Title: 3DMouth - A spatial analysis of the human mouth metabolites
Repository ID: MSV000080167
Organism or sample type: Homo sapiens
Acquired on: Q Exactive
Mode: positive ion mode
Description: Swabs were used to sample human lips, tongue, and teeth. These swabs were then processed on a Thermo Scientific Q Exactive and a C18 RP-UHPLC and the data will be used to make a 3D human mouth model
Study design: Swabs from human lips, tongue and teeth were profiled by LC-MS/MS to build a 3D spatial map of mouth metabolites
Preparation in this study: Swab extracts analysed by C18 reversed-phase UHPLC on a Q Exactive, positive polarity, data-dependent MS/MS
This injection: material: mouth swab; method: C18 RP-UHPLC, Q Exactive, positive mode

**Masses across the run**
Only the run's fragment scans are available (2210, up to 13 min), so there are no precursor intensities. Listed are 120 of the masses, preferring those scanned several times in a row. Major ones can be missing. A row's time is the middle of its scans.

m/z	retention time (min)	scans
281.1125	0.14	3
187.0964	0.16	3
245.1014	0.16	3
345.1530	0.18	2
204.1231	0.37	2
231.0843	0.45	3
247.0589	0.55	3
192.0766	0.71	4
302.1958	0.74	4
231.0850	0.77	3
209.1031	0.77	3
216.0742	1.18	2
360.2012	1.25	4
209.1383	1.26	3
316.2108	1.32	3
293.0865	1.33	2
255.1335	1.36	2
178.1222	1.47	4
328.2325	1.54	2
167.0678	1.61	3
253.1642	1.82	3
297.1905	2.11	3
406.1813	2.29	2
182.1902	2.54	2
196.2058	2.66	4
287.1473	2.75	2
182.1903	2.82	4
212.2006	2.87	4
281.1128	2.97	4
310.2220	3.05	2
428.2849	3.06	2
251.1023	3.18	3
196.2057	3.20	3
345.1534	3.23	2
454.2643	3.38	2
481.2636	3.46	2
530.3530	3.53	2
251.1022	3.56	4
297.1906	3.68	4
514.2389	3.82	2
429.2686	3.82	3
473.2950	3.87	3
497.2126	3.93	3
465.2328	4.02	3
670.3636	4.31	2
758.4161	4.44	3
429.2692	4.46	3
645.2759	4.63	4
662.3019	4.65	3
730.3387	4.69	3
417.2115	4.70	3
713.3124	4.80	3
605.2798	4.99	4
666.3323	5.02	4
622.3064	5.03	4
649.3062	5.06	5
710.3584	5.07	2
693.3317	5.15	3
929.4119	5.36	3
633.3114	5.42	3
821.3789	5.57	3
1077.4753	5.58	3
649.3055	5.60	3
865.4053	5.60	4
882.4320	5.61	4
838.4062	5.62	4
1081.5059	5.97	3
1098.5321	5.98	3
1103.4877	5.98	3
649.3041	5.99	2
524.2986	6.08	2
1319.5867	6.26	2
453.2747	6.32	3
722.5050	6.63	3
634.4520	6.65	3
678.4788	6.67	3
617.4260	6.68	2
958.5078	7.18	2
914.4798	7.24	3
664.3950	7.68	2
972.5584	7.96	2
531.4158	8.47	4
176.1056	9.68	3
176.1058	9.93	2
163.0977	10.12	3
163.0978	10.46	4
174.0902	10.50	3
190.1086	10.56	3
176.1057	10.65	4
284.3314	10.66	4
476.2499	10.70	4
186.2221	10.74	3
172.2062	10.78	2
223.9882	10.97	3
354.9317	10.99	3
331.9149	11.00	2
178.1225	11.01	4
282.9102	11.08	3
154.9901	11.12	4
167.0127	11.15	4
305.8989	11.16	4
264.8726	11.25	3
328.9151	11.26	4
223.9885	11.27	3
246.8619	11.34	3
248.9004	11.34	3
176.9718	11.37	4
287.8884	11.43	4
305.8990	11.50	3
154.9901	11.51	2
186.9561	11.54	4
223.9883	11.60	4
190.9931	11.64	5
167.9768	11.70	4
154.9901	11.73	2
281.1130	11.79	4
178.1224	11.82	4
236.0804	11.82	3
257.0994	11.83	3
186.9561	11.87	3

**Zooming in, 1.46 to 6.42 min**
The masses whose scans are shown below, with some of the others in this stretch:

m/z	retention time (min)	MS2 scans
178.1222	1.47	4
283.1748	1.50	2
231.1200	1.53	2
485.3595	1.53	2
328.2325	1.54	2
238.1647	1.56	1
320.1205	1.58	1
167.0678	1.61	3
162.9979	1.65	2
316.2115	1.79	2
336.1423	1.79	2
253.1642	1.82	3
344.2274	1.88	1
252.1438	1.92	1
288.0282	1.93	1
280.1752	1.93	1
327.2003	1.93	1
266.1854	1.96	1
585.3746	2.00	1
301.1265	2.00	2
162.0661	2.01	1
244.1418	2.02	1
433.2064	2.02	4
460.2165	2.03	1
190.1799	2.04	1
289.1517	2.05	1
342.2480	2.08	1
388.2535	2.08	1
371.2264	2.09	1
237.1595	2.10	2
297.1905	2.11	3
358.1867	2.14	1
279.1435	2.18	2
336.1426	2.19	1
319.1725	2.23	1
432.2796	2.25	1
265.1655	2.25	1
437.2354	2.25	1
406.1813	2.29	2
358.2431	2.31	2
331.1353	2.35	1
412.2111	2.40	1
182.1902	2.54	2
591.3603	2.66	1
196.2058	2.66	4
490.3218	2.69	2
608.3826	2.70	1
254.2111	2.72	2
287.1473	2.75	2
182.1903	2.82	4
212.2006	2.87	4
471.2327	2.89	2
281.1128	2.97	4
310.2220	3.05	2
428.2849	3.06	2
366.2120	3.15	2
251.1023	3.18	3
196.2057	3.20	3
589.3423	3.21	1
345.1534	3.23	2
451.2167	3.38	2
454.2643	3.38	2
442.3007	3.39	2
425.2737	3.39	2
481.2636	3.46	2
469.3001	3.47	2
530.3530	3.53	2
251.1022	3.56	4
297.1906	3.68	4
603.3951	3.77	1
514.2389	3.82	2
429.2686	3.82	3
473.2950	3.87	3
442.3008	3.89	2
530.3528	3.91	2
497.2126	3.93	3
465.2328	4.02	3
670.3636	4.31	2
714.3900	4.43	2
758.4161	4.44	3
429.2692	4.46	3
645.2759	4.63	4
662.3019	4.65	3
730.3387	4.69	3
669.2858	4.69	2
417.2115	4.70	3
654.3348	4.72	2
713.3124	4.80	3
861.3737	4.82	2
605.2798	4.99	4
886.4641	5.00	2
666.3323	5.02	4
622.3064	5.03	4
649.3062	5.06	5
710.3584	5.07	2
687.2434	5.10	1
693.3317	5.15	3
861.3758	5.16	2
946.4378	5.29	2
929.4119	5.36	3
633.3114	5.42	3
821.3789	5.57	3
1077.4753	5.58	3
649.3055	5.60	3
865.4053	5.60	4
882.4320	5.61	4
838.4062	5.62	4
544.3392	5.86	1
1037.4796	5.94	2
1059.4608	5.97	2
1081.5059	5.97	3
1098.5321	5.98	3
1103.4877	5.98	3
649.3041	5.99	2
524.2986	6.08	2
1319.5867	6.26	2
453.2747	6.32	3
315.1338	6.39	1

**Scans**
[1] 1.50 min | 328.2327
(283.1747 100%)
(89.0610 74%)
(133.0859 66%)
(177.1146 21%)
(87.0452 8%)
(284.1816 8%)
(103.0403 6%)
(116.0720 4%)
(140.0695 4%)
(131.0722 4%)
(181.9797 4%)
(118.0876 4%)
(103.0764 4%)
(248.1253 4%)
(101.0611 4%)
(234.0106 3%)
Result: Ion formula probably C14H34NO7+.
Annotated peaks:
  m/z 283.1747 C12H27O7+
  m/z 177.1146 C11H15NO+•
  m/z 87.0452 C4H7O2+

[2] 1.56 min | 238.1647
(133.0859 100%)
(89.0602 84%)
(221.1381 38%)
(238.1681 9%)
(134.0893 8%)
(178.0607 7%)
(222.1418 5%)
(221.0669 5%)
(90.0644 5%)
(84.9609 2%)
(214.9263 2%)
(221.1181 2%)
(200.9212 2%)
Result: [M+NH4]+ of C10H20O5; best candidate, uncertain: 15-Crown-5, C1COCCOCCOCCOCCO1.
Annotated peaks:
  m/z 238.1681 C10H24NO5+ (precursor)
  m/z 221.1381 C10H21O5+
  m/z 89.0602 C4H9O2+
Candidates, with the chance of each:
  0.59 15-Crown-5, C1COCCOCCOCCOCCO1 as [M+NH4]+
  0.05 2-[2-[2-[2-(2-aminoethoxy)ethoxy]ethoxy]ethoxy]ethanol, NCCOCCOCCOCCOCCO as [M+H]+
  0.36 none of these

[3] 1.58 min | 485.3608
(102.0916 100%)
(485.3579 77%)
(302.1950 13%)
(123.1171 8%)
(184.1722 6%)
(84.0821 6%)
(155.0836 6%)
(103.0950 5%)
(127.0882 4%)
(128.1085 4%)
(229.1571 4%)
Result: Likely CC1(C)CC(OC(=O)CCC(=O)OC2CC(C)(C)N(CCO)C(C)(C)C2)CC(C)(C)N1CCO (C26H48N2O6, [M+H]+).
Annotated peaks:
  m/z 485.3579 C26H49N2O6+ (precursor)
  m/z 302.1950 C15H28NO5+ (piece *OC(=O)CCC(=O)OC1CC(C)(C)N(CCO)C(C)(C)C1)
  m/z 123.1171 C9H15+
  m/z 102.0916 C5H12NO+
Candidates for C26H48N2O6 [M+H]+, with the chance of each:
  0.72 CC1(C)CC(OC(=O)CCC(=O)OC2CC(C)(C)N(CCO)C(C)(C)C2)CC(C)(C)N1CCO
  0.04 CCON1C(C)(C)CC(OC(=O)CCC(=O)OC2CC(C)(C)N(OCC)C(C)(C)C2)CC1(C)C
  0.24 none of these

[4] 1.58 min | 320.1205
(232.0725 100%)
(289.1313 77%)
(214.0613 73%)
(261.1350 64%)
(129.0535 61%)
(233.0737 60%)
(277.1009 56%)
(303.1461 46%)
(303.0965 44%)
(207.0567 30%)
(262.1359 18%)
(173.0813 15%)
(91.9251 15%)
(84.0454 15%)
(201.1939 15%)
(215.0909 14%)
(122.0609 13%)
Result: By mass alone: 122.0609 C7H8NO+, 84.0454 C4H6NO+.

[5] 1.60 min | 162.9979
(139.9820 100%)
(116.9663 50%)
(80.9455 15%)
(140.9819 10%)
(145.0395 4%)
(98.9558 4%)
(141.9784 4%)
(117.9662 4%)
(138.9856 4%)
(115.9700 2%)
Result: Reads as inorganic or metal-containing ion.

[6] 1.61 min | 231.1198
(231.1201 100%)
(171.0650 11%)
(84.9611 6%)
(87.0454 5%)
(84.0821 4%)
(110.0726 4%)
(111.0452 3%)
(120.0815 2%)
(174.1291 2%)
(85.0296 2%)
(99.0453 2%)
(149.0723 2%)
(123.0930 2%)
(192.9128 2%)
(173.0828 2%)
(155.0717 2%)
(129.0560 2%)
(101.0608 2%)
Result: Unassigned.

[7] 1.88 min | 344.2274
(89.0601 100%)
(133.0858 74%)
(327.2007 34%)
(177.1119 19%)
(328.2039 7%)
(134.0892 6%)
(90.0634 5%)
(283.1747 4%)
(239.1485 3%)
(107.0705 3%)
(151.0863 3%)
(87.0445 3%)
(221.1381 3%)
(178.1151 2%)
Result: [M+NH4]+ of C14H30O8: heptaethylene glycol, OCCOCCOCCOCCOCCOCCOCCO.
Annotated peaks:
  m/z 327.2007 C14H31O8+
  m/z 177.1119 C8H17O4+ (piece *CCOCCOCCOCCO)
  m/z 89.0601 C4H9O2+ (piece *CCOCCO)
Candidates for C14H30O8 [M+NH4]+, with the chance of each:
  0.96 heptaethylene glycol, OCCOCCOCCOCCOCCOCCOCCO
  0.04 none of these

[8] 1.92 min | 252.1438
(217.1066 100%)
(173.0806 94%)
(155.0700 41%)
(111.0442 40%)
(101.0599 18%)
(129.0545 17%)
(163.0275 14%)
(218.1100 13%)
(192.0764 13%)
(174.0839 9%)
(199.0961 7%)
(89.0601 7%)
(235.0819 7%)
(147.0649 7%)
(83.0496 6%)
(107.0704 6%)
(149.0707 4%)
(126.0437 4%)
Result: Tentatively 6-[2-(2-hydroxyethoxy)ethoxy]-6-oxohexanoic acid, O=C(O)CCCCC(=O)OCCOCCO or a related isomer (C10H18O6, [M+NH4]+).
Annotated peaks:
  m/z 217.1066 C10H17O5+
  m/z 199.0961 C10H15O4+
  m/z 147.0649 C6H11O4+
  m/z 129.0545 C6H9O3+
  m/z 111.0442 C6H7O2+
  m/z 107.0704 C4H11O3+
  m/z 101.0599 C5H9O2+
  m/z 89.0601 C4H9O2+
  m/z 83.0496 C5H7O+
Candidates for C10H18O6 [M+NH4]+, with the chance of each:
  0.41 6-[2-(2-hydroxyethoxy)ethoxy]-6-oxohexanoic acid, O=C(O)CCCCC(=O)OCCOCCO
  0.22 bis(2-hydroxyethyl) hexanedioate, O=C(CCCCC(=O)OCCO)OCCO
  0.04 bis(2-hydroxyethyl) 3-methylpentanedioate, CC(CC(=O)OCCO)CC(=O)OCCO
  0.33 none of these

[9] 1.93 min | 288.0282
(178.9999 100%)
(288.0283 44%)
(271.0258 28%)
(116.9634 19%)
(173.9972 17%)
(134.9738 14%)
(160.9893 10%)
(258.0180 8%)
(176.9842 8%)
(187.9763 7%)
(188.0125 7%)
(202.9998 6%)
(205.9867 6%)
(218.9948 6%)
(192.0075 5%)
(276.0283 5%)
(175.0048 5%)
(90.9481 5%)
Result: Reads as iron adduct ion (FeC10H16O6+).

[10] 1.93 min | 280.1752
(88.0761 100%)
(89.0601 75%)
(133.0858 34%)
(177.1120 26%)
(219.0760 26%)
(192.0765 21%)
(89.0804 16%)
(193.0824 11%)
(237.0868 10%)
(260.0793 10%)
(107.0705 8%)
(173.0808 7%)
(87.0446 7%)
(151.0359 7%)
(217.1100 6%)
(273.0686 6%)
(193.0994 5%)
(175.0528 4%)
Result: Ion formula probably C12H26NO6+. A better scan would help confirm this.
Annotated peaks:
  m/z 177.1120 C8H17O4+
  m/z 107.0705 C4H11O3+
  m/z 89.0601 C4H9O2+
  m/z 87.0446 C4H7O2+

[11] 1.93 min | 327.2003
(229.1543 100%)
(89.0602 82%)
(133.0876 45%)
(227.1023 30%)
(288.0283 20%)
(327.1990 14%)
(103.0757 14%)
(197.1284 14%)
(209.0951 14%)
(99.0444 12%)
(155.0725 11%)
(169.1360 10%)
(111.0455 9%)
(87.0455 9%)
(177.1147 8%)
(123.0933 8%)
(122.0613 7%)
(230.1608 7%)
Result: Appears at about the same time as scan 7, and together they fit one molecule, C14H30O8, as [M+NH4]+ there and [M+H]+ here. That would make the ion C14H31O8+.

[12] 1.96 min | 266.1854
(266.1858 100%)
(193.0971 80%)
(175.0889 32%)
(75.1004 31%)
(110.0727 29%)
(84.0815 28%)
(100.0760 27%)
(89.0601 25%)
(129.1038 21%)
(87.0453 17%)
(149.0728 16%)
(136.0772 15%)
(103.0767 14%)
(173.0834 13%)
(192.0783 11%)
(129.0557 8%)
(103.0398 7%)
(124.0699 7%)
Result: Ion formula C14H24N3O2+; adduct and structure open. A better scan would help confirm this.
Annotated peaks:
  m/z 266.1858 C14H24N3O2+ (precursor)
  m/z 193.0971 C10H13N2O2+
  m/z 100.0760 C5H10NO+
  m/z 87.0453 C4H7O2+
  m/z 84.0815 C5H10N+

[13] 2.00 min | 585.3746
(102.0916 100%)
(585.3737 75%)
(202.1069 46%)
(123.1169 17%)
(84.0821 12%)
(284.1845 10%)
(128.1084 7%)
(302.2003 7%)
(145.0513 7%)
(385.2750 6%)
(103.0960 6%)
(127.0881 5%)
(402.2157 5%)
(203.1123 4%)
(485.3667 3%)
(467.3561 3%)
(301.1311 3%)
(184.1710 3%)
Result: Ion formula probably C30H53N2O9+.
Annotated peaks:
  m/z 585.3737 C30H53N2O9+ (precursor)
  m/z 402.2157 C19H32NO8+
  m/z 284.1845 C15H26NO4+
  m/z 202.1069 C9H16NO4+
  m/z 123.1169 C9H15+
  m/z 102.0916 C5H12NO+
Candidates for C30H52N2O9 [M+H]+, with the chance of each:
  0.10 CC1(C)CC(OC(=O)CCC(=O)OC2CC(C)(C)N(CCOC(=O)CCC(=O)O)C(C)(C)C2)CC(C)(C)N1CCO (in silico)
  0.90 none of these

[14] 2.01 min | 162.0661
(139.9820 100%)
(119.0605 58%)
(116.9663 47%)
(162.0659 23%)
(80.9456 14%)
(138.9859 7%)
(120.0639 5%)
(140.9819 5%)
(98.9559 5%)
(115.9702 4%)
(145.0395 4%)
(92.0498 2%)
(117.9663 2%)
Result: C8H8N3O+; most likely C8H7N3O as [M+H]+. No structure assigned. Much of the strong signal is not assigned to this ion.

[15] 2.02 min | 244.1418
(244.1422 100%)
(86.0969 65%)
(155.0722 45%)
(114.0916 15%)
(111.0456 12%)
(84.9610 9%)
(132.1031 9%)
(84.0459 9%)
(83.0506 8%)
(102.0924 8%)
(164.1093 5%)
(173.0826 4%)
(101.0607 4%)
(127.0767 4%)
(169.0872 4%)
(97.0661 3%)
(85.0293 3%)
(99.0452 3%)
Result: Ion formula C12H19N3NaO+; adduct and structure open. Another ion of the same compound would help confirm this.

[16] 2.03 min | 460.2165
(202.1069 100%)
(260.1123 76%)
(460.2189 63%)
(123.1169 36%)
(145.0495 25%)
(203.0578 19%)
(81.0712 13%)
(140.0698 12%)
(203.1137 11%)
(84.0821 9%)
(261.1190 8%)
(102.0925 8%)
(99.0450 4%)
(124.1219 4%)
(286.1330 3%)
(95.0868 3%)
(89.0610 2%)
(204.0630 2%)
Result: Ion formula probably C21H34NO10+.
Annotated peaks:
  m/z 460.2189 C21H34NO10+ (precursor)
  m/z 260.1123 C11H18NO6+
  m/z 203.0578 C11H9NO3+•
  m/z 202.1069 C9H16NO4+
  m/z 145.0495 C6H9O4+
  m/z 140.0698 C7H10NO2+
  m/z 123.1169 C9H15+
  m/z 102.0925 C5H12NO+
  m/z 99.0450 C5H7O2+
Candidates for C21H33NO10 [M+H]+, with the chance of each:
  0.11 CC1(C)CC(OC(=O)CCC(=O)O)CC(C)(C)N1CCOC(=O)CCC(=O)OCC(=O)O (in silico)
  0.89 none of these

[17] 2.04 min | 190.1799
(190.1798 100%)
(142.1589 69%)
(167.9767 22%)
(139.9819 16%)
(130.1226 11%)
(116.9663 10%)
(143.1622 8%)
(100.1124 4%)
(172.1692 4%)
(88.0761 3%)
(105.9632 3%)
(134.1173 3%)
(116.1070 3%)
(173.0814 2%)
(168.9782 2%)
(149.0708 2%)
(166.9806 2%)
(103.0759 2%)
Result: C10H24NO2+; most likely C10H23NO2 as [M+H]+. No structure assigned.
Annotated peaks:
  m/z 190.1798 C10H24NO2+ (precursor)
  m/z 172.1692 C10H22NO+
  m/z 142.1589 C9H20N+
  m/z 134.1173 C6H16NO2+
  m/z 130.1226 C7H16NO+
  m/z 100.1124 C6H14N+
  m/z 88.0761 C4H10NO+

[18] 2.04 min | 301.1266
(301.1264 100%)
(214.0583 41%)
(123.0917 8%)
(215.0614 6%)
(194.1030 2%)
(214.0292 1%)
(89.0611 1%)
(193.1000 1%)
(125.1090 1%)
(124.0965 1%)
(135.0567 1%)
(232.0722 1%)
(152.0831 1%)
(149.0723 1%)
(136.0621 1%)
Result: C13H18N4NaO3+; most likely C13H18N4O3 as [M+Na]+. No structure assigned. Another ion of the same compound would help confirm this.
Annotated peaks:
  m/z 301.1264 C13H18N4NaO3+ (precursor)
  m/z 214.0583 C9H9N3NaO2+
  m/z 123.0917 C7H11N2+

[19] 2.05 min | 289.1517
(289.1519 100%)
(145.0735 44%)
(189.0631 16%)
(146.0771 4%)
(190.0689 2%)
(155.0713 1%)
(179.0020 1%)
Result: Ion formula probably C14H22N2NaO3+.
Annotated peaks:
  m/z 289.1519 C14H22N2NaO3+ (precursor)
  m/z 189.0631 C8H10N2NaO2+
  m/z 145.0735 C7H10N2Na+

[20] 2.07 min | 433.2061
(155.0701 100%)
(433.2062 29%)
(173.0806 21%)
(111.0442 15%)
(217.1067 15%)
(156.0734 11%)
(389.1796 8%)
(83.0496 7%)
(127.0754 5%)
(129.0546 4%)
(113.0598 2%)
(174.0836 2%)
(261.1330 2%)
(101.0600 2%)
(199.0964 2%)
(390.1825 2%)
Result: [M+H]+ of C20H32O10; best candidate, uncertain: 1,4,7,14,17,20-hexaoxacyclohexacosane-8,13,21,26-tetrone, O=C1CCCCC(=O)OCCOCCOC(=O)CCCCC(=O)OCCOCCO1.
Annotated peaks:
  m/z 433.2062 C20H33O10+ (precursor)
  m/z 389.1796 C18H29O9+
  m/z 217.1067 C10H17O5+
  m/z 129.0546 C6H9O3+
  m/z 127.0754 C7H11O2+
  m/z 111.0442 C6H7O2+
  m/z 83.0496 C5H7O+
Candidates for C20H32O10 [M+H]+, with the chance of each:
  0.67 1,4,7,14,17,20-hexaoxacyclohexacosane-8,13,21,26-tetrone, O=C1CCCCC(=O)OCCOCCOC(=O)CCCCC(=O)OCCOCCO1
  0.33 none of these

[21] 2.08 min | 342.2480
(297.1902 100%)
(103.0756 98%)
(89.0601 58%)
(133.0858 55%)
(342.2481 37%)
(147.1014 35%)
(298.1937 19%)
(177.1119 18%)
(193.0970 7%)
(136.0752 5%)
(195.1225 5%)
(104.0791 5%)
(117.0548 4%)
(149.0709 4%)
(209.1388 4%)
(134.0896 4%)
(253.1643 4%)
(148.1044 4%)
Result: C15H36NO7+; most likely C15H32O7 as [M+NH4]+. No structure assigned. A better scan would help confirm this.
Annotated peaks:
  m/z 342.2481 C15H36NO7+ (precursor)
  m/z 297.1902 C13H29O7+
  m/z 195.1225 C8H19O5+
  m/z 177.1119 C8H17O4+
  m/z 147.1014 C7H15O3+
  m/z 117.0548 C5H9O3+
  m/z 103.0756 C5H11O2+
  m/z 89.0601 C4H9O2+

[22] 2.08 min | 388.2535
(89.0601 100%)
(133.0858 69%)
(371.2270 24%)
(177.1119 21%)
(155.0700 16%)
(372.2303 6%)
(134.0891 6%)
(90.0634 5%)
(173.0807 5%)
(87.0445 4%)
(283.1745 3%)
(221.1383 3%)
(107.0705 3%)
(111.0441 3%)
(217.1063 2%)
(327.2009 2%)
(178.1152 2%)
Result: Likely Octaethylene glycol, OCCOCCOCCOCCOCCOCCOCCOCCO (C16H34O9, [M+NH4]+).
Annotated peaks:
  m/z 371.2270 C16H35O9+
  m/z 177.1119 C8H17O4+ (piece *CCOCCOCCOCCO)
  m/z 89.0601 C4H9O2+ (piece *CCOCCO)
  m/z 87.0445 C4H7O2+
Candidates for C16H34O9 [M+NH4]+, with the chance of each:
  0.89 Octaethylene glycol, OCCOCCOCCOCCOCCOCCOCCOCCO
  0.11 none of these

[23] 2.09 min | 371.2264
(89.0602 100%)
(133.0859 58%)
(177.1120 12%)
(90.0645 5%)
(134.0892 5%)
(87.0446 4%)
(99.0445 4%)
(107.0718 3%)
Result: Elutes with scan 22, and the two masses fit one molecule, C16H34O9, as [M+NH4]+ there and [M+H]+ here. [M+H]+ of C16H34O9: Octaethylene glycol, OCCOCCOCCOCCOCCOCCOCCOCCO.
Annotated peaks:
  m/z 177.1120 C8H17O4+ (piece *CCOCCOCCOCCO)
  m/z 89.0602 C4H9O2+ (piece *CCOCCO)
  m/z 87.0446 C4H7O2+
Candidates for C16H34O9 [M+H]+, with the chance of each:
  0.92 Octaethylene glycol, OCCOCCOCCOCCOCCOCCOCCOCCO
  0.08 none of these

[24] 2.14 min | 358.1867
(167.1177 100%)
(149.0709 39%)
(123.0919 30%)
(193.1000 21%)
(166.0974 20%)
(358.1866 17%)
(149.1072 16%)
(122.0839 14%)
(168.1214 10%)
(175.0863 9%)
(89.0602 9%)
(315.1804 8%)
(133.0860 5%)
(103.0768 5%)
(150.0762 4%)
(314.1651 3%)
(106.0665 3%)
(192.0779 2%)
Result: C18H24N5O3+; most likely C18H23N5O3 as [M+H]+. No structure assigned.
Annotated peaks:
  m/z 358.1866 C18H24N5O3+ (precursor)
  m/z 315.1804 C17H23N4O2+
  m/z 175.0863 C10H11N2O+
  m/z 167.1177 C9H15N2O+
  m/z 166.0974 C8H12N3O+
  m/z 149.1072 C9H13N2+
  m/z 149.0709 C8H9N2O+
  m/z 123.0919 C7H11N2+
  m/z 122.0839 C7H10N2+•

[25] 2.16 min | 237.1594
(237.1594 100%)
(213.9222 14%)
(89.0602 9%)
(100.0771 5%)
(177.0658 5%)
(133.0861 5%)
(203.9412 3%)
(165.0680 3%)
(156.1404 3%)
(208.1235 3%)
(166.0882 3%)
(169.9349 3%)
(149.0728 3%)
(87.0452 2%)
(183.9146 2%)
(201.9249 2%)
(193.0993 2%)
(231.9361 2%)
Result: Ion formula probably C13H21N2O2+. A better scan would help confirm this.

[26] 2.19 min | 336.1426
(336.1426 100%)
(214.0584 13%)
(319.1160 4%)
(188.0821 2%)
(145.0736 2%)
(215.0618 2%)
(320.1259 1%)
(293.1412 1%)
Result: C16H19N5NaO2+; most likely C16H19N5O2 as [M+Na]+. No structure assigned.
Annotated peaks:
  m/z 336.1426 C16H19N5NaO2+ (precursor)
  m/z 319.1160 C16H16N4NaO2+
  m/z 214.0584 C9H9N3NaO2+
  m/z 188.0821 C10H10N3O+
  m/z 145.0736 C7H10N2Na+

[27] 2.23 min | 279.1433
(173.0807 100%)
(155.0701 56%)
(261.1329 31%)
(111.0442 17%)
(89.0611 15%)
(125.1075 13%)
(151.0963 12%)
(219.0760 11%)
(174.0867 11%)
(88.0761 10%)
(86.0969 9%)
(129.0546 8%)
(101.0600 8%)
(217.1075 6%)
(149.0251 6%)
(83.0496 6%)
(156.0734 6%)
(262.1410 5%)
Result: Tentatively O=C(CCCCC(=O)OCCOCCO)OCCO or a related isomer (C12H22O7, [M+H]+). Class: Fatty Acyls.
Annotated peaks:
  m/z 261.1329 C12H21O6+
  m/z 217.1075 C10H17O5+
  m/z 151.0963 C6H15O4+
  m/z 129.0546 C6H9O3+
  m/z 111.0442 C6H7O2+
  m/z 101.0600 C5H9O2+
  m/z 83.0496 C5H7O+
Candidates for C12H22O7 [M+H]+, with the chance of each:
  0.27 O=C(CCCCC(=O)OCCOCCO)OCCO
  0.03 6-[2-[2-(2-hydroxyethoxy)ethoxy]ethoxy]-6-oxohexanoic acid, O=C(O)CCCCC(=O)OCCOCCOCCO
  0.70 none of these

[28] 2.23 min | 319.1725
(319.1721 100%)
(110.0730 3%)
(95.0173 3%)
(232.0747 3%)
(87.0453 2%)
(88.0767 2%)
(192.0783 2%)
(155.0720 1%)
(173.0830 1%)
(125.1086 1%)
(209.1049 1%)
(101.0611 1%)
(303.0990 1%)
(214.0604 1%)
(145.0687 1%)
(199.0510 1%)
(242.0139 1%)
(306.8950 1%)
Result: Ion formula probably C13H28NaO7+. Another ion of the same compound would help confirm this.

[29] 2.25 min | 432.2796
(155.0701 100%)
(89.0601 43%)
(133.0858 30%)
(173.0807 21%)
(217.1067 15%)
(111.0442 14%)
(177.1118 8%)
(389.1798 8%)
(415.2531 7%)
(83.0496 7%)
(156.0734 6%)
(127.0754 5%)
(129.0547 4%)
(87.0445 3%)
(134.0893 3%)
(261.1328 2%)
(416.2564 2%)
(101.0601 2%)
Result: [M+NH4]+ of C18H38O10; best candidate, uncertain: Nonaethylene glycol, OCCOCCOCCOCCOCCOCCOCCOCCOCCO. Class: Organooxygen compounds.
Annotated peaks:
  m/z 415.2531 C18H39O10+
  m/z 217.1067 C10H17O5+
  m/z 177.1118 C8H17O4+
  m/z 129.0547 C6H9O3+
  m/z 127.0754 C7H11O2+
  m/z 111.0442 C6H7O2+
  m/z 89.0601 C4H9O2+
  m/z 83.0496 C5H7O+
Candidates for C18H38O10 [M+NH4]+, with the chance of each:
  0.59 Nonaethylene glycol, OCCOCCOCCOCCOCCOCCOCCOCCOCCO
  0.41 none of these

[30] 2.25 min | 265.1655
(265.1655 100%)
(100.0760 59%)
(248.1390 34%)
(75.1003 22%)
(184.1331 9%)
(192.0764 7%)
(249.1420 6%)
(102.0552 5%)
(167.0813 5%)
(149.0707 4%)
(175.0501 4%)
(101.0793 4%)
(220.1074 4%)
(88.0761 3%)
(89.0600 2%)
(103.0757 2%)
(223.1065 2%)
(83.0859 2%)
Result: C13H21N4O2+; most likely C13H20N4O2 as [M+H]+. No structure assigned.
Annotated peaks:
  m/z 265.1655 C13H21N4O2+ (precursor)
  m/z 248.1390 C13H18N3O2+
  m/z 220.1074 C11H14N3O2+
  m/z 192.0764 C9H10N3O2+
  m/z 184.1331 C10H18NO2+
  m/z 167.0813 C8H11N2O2+
  m/z 149.0707 C8H9N2O+
  m/z 103.0757 C5H11O2+
  m/z 102.0552 C4H8NO2+
  m/z 100.0760 C5H10NO+
  m/z 88.0761 C4H10NO+

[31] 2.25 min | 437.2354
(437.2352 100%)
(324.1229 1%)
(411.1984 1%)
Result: Elutes with scan 29, and the two masses fit one molecule, C18H38O10, as [M+NH4]+ there and [M+Na]+ here. So this ion is probably C18H38NaO10+.

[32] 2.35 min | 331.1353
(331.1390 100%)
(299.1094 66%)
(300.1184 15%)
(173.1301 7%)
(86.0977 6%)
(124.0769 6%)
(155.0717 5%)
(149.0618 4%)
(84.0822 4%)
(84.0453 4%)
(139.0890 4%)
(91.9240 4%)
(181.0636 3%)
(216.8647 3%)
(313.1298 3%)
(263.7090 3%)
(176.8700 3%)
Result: Mass differences fit CH4O to 299.1094. By mass alone: 124.0769 C7H10NO+, 86.0977 C5H12N+, 84.0453 C4H6NO+.

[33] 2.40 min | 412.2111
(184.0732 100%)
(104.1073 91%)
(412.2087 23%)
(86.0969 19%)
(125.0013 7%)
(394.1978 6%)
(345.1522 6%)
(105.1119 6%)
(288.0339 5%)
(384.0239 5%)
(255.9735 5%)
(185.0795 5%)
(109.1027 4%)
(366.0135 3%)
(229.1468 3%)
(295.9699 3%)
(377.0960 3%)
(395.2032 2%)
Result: By mass alone: 104.1073 C5H14NO+, 86.0969 C5H12N+. Possible markers: 104.1073 (choline).

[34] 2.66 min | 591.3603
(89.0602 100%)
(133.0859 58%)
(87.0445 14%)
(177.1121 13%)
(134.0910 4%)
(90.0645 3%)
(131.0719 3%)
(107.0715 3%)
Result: Putatively HO-PEG13-OH (C26H54O14, [M+H]+): OCCOCCOCCOCCOCCOCCOCCOCCOCCOCCOCCOCCOCCO.
Annotated peaks:
  m/z 177.1121 C8H17O4+ (piece *CCOCCOCCOCCO)
  m/z 89.0602 C4H9O2+ (piece *CCOCCO)
  m/z 87.0445 C4H7O2+

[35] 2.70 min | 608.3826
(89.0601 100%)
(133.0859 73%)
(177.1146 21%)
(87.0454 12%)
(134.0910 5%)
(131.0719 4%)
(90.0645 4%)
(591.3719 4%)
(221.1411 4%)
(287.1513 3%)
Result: Appears at about the same time as scan 34, and together they fit one molecule, C26H54O14, as [M+H]+ there and [M+NH4]+ here. So this ion is probably C26H58NO14+.
Annotated peaks:
  m/z 177.1146 C11H15NO+•
  m/z 89.0601 C4H9O2+

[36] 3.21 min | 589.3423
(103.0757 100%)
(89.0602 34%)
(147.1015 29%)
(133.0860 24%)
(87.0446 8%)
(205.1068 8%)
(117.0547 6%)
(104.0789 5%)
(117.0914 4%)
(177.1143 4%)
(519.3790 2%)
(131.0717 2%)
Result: Ion formula C26H53O14+; adduct and structure open. Class: Carboxylic acids and derivatives.
Annotated peaks:
  m/z 205.1068 C9H17O5+
  m/z 147.1015 C7H15O3+
  m/z 117.0914 C6H13O2+
  m/z 117.0547 C5H9O3+
  m/z 103.0757 C5H11O2+
  m/z 89.0602 C4H9O2+
  m/z 87.0446 C4H7O2+

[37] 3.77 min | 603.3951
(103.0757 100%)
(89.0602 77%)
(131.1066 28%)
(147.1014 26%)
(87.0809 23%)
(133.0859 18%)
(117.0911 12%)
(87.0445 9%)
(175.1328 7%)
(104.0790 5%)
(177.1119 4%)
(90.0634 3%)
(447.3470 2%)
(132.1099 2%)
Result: Ion formula probably C28H59O13+. Class: Organooxygen compounds.
Annotated peaks:
  m/z 177.1119 C8H17O4+
  m/z 175.1328 C9H19O3+
  m/z 147.1014 C7H15O3+
  m/z 131.1066 C7H15O2+
  m/z 117.0911 C6H13O2+
  m/z 103.0757 C5H11O2+
  m/z 89.0602 C4H9O2+
  m/z 87.0809 C5H11O+
  m/z 87.0445 C4H7O2+

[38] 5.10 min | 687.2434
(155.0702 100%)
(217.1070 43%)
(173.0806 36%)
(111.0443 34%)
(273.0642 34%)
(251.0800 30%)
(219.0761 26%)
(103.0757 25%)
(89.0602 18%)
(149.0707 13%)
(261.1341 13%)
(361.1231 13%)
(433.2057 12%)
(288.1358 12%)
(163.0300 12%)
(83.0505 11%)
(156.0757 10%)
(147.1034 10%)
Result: By mass alone: 89.0602 C4H9O2+. Possible markers: 89.0602 (polyethylene glycol unit).

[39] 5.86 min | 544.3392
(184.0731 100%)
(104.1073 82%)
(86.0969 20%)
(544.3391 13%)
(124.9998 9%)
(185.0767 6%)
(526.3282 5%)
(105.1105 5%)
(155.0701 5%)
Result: [M+H]+ of LPC 20:4, C28H50NO7P (rule-based lipid annotation).
Annotated peaks:
  m/z 544.3391 C28H51NO7P+ (precursor)
  m/z 526.3282 C28H49NO6P+
  m/z 184.0731 C5H15NO4P+
  m/z 124.9998 C2H6O4P+
  m/z 104.1073 C5H14NO+
  m/z 86.0969 C5H12N+

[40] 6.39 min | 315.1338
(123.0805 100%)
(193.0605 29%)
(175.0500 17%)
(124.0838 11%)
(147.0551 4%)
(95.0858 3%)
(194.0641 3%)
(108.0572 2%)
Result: Ion formula probably C17H19N2O4+.
Annotated peaks:
  m/z 193.0605 C9H9N2O3+
  m/z 175.0500 C9H7N2O2+
  m/z 147.0551 C8H7N2O+
  m/z 123.0805 C8H11O+

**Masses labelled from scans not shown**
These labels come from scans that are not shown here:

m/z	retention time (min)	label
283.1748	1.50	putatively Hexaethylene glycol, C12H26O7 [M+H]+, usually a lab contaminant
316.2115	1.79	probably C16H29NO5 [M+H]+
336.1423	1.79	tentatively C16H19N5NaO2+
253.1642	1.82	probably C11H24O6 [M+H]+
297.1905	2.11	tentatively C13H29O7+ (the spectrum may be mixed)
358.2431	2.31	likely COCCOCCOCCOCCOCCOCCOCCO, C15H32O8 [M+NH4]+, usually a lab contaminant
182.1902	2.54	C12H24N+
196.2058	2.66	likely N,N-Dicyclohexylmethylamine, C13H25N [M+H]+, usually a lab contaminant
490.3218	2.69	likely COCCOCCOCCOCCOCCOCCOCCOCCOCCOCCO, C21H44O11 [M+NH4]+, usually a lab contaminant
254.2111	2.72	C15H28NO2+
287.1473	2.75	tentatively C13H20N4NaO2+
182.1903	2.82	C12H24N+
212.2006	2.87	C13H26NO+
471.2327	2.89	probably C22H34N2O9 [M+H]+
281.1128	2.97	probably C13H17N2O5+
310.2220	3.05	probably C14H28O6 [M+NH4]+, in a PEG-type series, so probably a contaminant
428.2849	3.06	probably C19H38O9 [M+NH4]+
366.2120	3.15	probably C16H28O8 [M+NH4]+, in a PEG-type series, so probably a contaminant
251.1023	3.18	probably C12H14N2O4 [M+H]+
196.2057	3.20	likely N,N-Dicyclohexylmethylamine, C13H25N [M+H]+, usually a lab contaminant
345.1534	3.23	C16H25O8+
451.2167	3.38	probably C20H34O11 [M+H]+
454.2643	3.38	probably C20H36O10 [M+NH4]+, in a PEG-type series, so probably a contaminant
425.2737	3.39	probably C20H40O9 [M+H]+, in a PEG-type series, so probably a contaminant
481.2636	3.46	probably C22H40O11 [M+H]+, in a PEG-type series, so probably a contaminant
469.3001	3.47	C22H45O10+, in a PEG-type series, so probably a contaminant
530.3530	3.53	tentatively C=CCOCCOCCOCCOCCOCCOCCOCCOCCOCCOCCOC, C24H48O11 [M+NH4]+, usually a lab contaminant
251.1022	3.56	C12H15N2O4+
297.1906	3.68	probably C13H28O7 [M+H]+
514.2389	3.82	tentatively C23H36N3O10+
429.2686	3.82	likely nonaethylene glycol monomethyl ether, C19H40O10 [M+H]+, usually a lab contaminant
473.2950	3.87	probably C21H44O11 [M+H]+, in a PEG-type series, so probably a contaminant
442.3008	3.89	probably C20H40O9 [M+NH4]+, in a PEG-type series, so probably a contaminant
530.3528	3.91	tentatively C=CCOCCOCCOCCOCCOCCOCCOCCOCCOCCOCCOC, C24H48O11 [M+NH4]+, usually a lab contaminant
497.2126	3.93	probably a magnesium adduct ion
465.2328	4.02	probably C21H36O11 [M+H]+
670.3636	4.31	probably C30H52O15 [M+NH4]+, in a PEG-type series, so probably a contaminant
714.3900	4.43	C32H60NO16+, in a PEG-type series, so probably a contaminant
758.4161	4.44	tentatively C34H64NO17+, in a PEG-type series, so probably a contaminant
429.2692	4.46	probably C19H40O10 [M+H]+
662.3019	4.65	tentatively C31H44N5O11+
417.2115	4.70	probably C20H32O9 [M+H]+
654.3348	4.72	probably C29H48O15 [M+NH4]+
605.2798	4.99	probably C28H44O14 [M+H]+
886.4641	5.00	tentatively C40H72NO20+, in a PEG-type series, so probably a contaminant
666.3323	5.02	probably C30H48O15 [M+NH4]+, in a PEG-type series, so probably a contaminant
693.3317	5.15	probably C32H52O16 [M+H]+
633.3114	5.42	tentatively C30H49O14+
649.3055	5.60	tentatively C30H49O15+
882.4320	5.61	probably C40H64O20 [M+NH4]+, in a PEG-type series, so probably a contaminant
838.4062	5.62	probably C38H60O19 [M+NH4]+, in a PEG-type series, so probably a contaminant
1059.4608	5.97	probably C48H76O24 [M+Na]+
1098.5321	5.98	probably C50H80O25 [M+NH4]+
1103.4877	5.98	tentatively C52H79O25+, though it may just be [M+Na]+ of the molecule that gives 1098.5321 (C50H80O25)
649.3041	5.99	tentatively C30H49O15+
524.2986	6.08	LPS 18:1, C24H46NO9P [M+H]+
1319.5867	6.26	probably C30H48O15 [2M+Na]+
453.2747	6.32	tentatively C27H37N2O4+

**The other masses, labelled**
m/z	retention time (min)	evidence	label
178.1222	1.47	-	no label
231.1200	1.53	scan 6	no label
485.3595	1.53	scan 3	likely CC1(C)CC(OC(=O)CCC(=O)OC2CC(C)(C)N(CCO)C(C)(C)C2)CC(C)(C)N1CCO, C26H48N2O6 [M+H]+, usually a lab contaminant
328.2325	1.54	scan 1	tentatively C14H34NO7+
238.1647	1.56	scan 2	tentatively 15-Crown-5, C10H20O5 [M+NH4]+, usually a lab contaminant
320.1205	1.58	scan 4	no label
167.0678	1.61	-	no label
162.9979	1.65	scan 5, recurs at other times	probably an inorganic or metal-containing ion (perhaps background, or a peak's tail)
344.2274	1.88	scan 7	heptaethylene glycol, C14H30O8 [M+NH4]+, usually a lab contaminant
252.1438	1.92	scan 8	tentatively 6-[2-(2-hydroxyethoxy)ethoxy]-6-oxohexanoic acid or an isomer, C10H18O6 [M+NH4]+, usually a lab contaminant
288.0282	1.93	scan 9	probably an iron adduct ion
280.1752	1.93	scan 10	tentatively C12H26NO6+
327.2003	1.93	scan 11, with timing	probably [M+H]+ of the molecule that gives 344.2274 (heptaethylene glycol), usually a lab contaminant
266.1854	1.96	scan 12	probably C14H24N3O2+
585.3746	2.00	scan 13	tentatively C30H53N2O9+
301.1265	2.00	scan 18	probably C13H18N4O3 [M+Na]+
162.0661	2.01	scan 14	probably C8H7N3O [M+H]+ (the spectrum may be mixed)
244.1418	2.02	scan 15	probably C12H19N3NaO+
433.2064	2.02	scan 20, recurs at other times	tentatively 1,4,7,14,17,20-hexaoxacyclohexacosane-8,13,21,26-tetrone, C20H32O10 [M+H]+, usually a lab contaminant (perhaps background, or a peak's tail)
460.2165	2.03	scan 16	tentatively C21H34NO10+
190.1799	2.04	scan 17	probably C10H23NO2 [M+H]+
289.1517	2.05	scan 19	tentatively C14H22N2NaO3+
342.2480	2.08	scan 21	probably C15H32O7 [M+NH4]+, in a PEG-type series, so probably a contaminant
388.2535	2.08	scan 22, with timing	probably [M+NH4]+ of the molecule that gives 371.2264 (Octaethylene glycol), usually a lab contaminant
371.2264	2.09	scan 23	Octaethylene glycol, C16H34O9 [M+H]+, usually a lab contaminant
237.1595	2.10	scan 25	tentatively C13H21N2O2+
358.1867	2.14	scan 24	probably C18H23N5O3 [M+H]+
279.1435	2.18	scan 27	tentatively O=C(CCCCC(=O)OCCOCCO)OCCO or an isomer, C12H22O7 [M+H]+, usually a lab contaminant
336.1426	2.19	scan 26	probably C16H19N5O2 [M+Na]+
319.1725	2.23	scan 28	tentatively C13H28NaO7+
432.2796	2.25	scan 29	tentatively Nonaethylene glycol, C18H38O10 [M+NH4]+, usually a lab contaminant
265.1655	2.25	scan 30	probably C13H20N4O2 [M+H]+
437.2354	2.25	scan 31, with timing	probably [M+Na]+ of the molecule that gives 432.2796 (tentatively Nonaethylene glycol), usually a lab contaminant
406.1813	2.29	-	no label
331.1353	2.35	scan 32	no label
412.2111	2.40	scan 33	no label
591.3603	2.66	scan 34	putatively HO-PEG13-OH, C26H54O14 [M+H]+, usually a lab contaminant
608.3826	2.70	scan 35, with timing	probably [M+NH4]+ of the molecule that gives 591.3603 (putatively HO-PEG13-OH), usually a lab contaminant
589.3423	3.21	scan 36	C26H53O14+, in a PEG-type series, so probably a contaminant
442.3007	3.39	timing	probably [M+NH4]+ of the molecule that gives 425.2737 (C20H40O9), in a PEG-type series, so probably a contaminant
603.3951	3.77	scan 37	tentatively C28H59O13+
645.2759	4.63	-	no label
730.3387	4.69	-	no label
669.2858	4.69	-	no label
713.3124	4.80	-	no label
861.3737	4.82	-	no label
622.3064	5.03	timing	probably [M+NH4]+ of the molecule that gives 605.2798 (C28H44O14)
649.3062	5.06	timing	probably [M+H]+ of the molecule that gives 666.3323 (C30H48O15), in a PEG-type series, so probably a contaminant
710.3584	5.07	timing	probably [M+NH4]+ of the molecule that gives 693.3317 (C32H52O16)
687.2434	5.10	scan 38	no label
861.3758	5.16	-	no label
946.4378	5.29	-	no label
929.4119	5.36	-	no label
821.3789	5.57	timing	probably [M+H]+ of the molecule that gives 838.4062 (C38H60O19), in a PEG-type series, so probably a contaminant
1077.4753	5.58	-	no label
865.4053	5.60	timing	probably [M+H]+ of the molecule that gives 882.4320 (C40H64O20), in a PEG-type series, so probably a contaminant
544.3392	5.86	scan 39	LPC 20:4, C28H50NO7P [M+H]+
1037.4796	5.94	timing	probably [M+H]+ of the molecule that gives 1059.4608 (C48H76O24)
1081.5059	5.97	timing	probably [M+H]+ of the molecule that gives 1098.5321 (C50H80O25)
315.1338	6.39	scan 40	tentatively C17H19N2O4+

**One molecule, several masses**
- At 1.88 min, 2 masses probably come from one molecule, heptaethylene glycol (C14H30O8), usually a lab contaminant: 344.2274 [M+NH4]+ and 327.2003 [M+H]+.
- At 2.09 min, 2 masses probably come from one molecule, Octaethylene glycol (C16H34O9), usually a lab contaminant: 371.2264 [M+H]+ and 388.2535 [M+NH4]+.
- At 2.25 min, 2 masses probably come from one molecule, tentatively Nonaethylene glycol (C18H38O10), usually a lab contaminant: 432.2796 [M+NH4]+ and 437.2354 [M+Na]+.
- At 2.66 min, 2 masses probably come from one molecule, putatively HO-PEG13-OH (C26H54O14), usually a lab contaminant: 591.3603 [M+H]+ and 608.3826 [M+NH4]+.
- At 3.39 min, 2 masses probably come from one molecule, C20H40O9, in a PEG-type series, so probably a contaminant: 425.2737 [M+H]+ and 442.3007 [M+NH4]+.
- At 4.99 min, 2 masses probably come from one molecule, C28H44O14: 605.2798 [M+H]+ and 622.3064 [M+NH4]+.
- At 5.02 min, 2 masses probably come from one molecule, C30H48O15, in a PEG-type series, so probably a contaminant: 666.3323 [M+NH4]+ and 649.3062 [M+H]+.
- At 5.15 min, 2 masses probably come from one molecule, C32H52O16: 693.3317 [M+H]+ and 710.3584 [M+NH4]+.
- At 5.61 min, 2 masses probably come from one molecule, C40H64O20, in a PEG-type series, so probably a contaminant: 882.4320 [M+NH4]+ and 865.4053 [M+H]+.
- At 5.62 min, 2 masses probably come from one molecule, C38H60O19, in a PEG-type series, so probably a contaminant: 838.4062 [M+NH4]+ and 821.3789 [M+H]+.
- At 5.97 min, 2 masses probably come from one molecule, C48H76O24: 1059.4608 [M+Na]+ and 1037.4796 [M+H]+.
- At 5.98 min, 2 masses probably come from one molecule, C50H80O25: 1098.5321 [M+NH4]+ and 1081.5059 [M+H]+.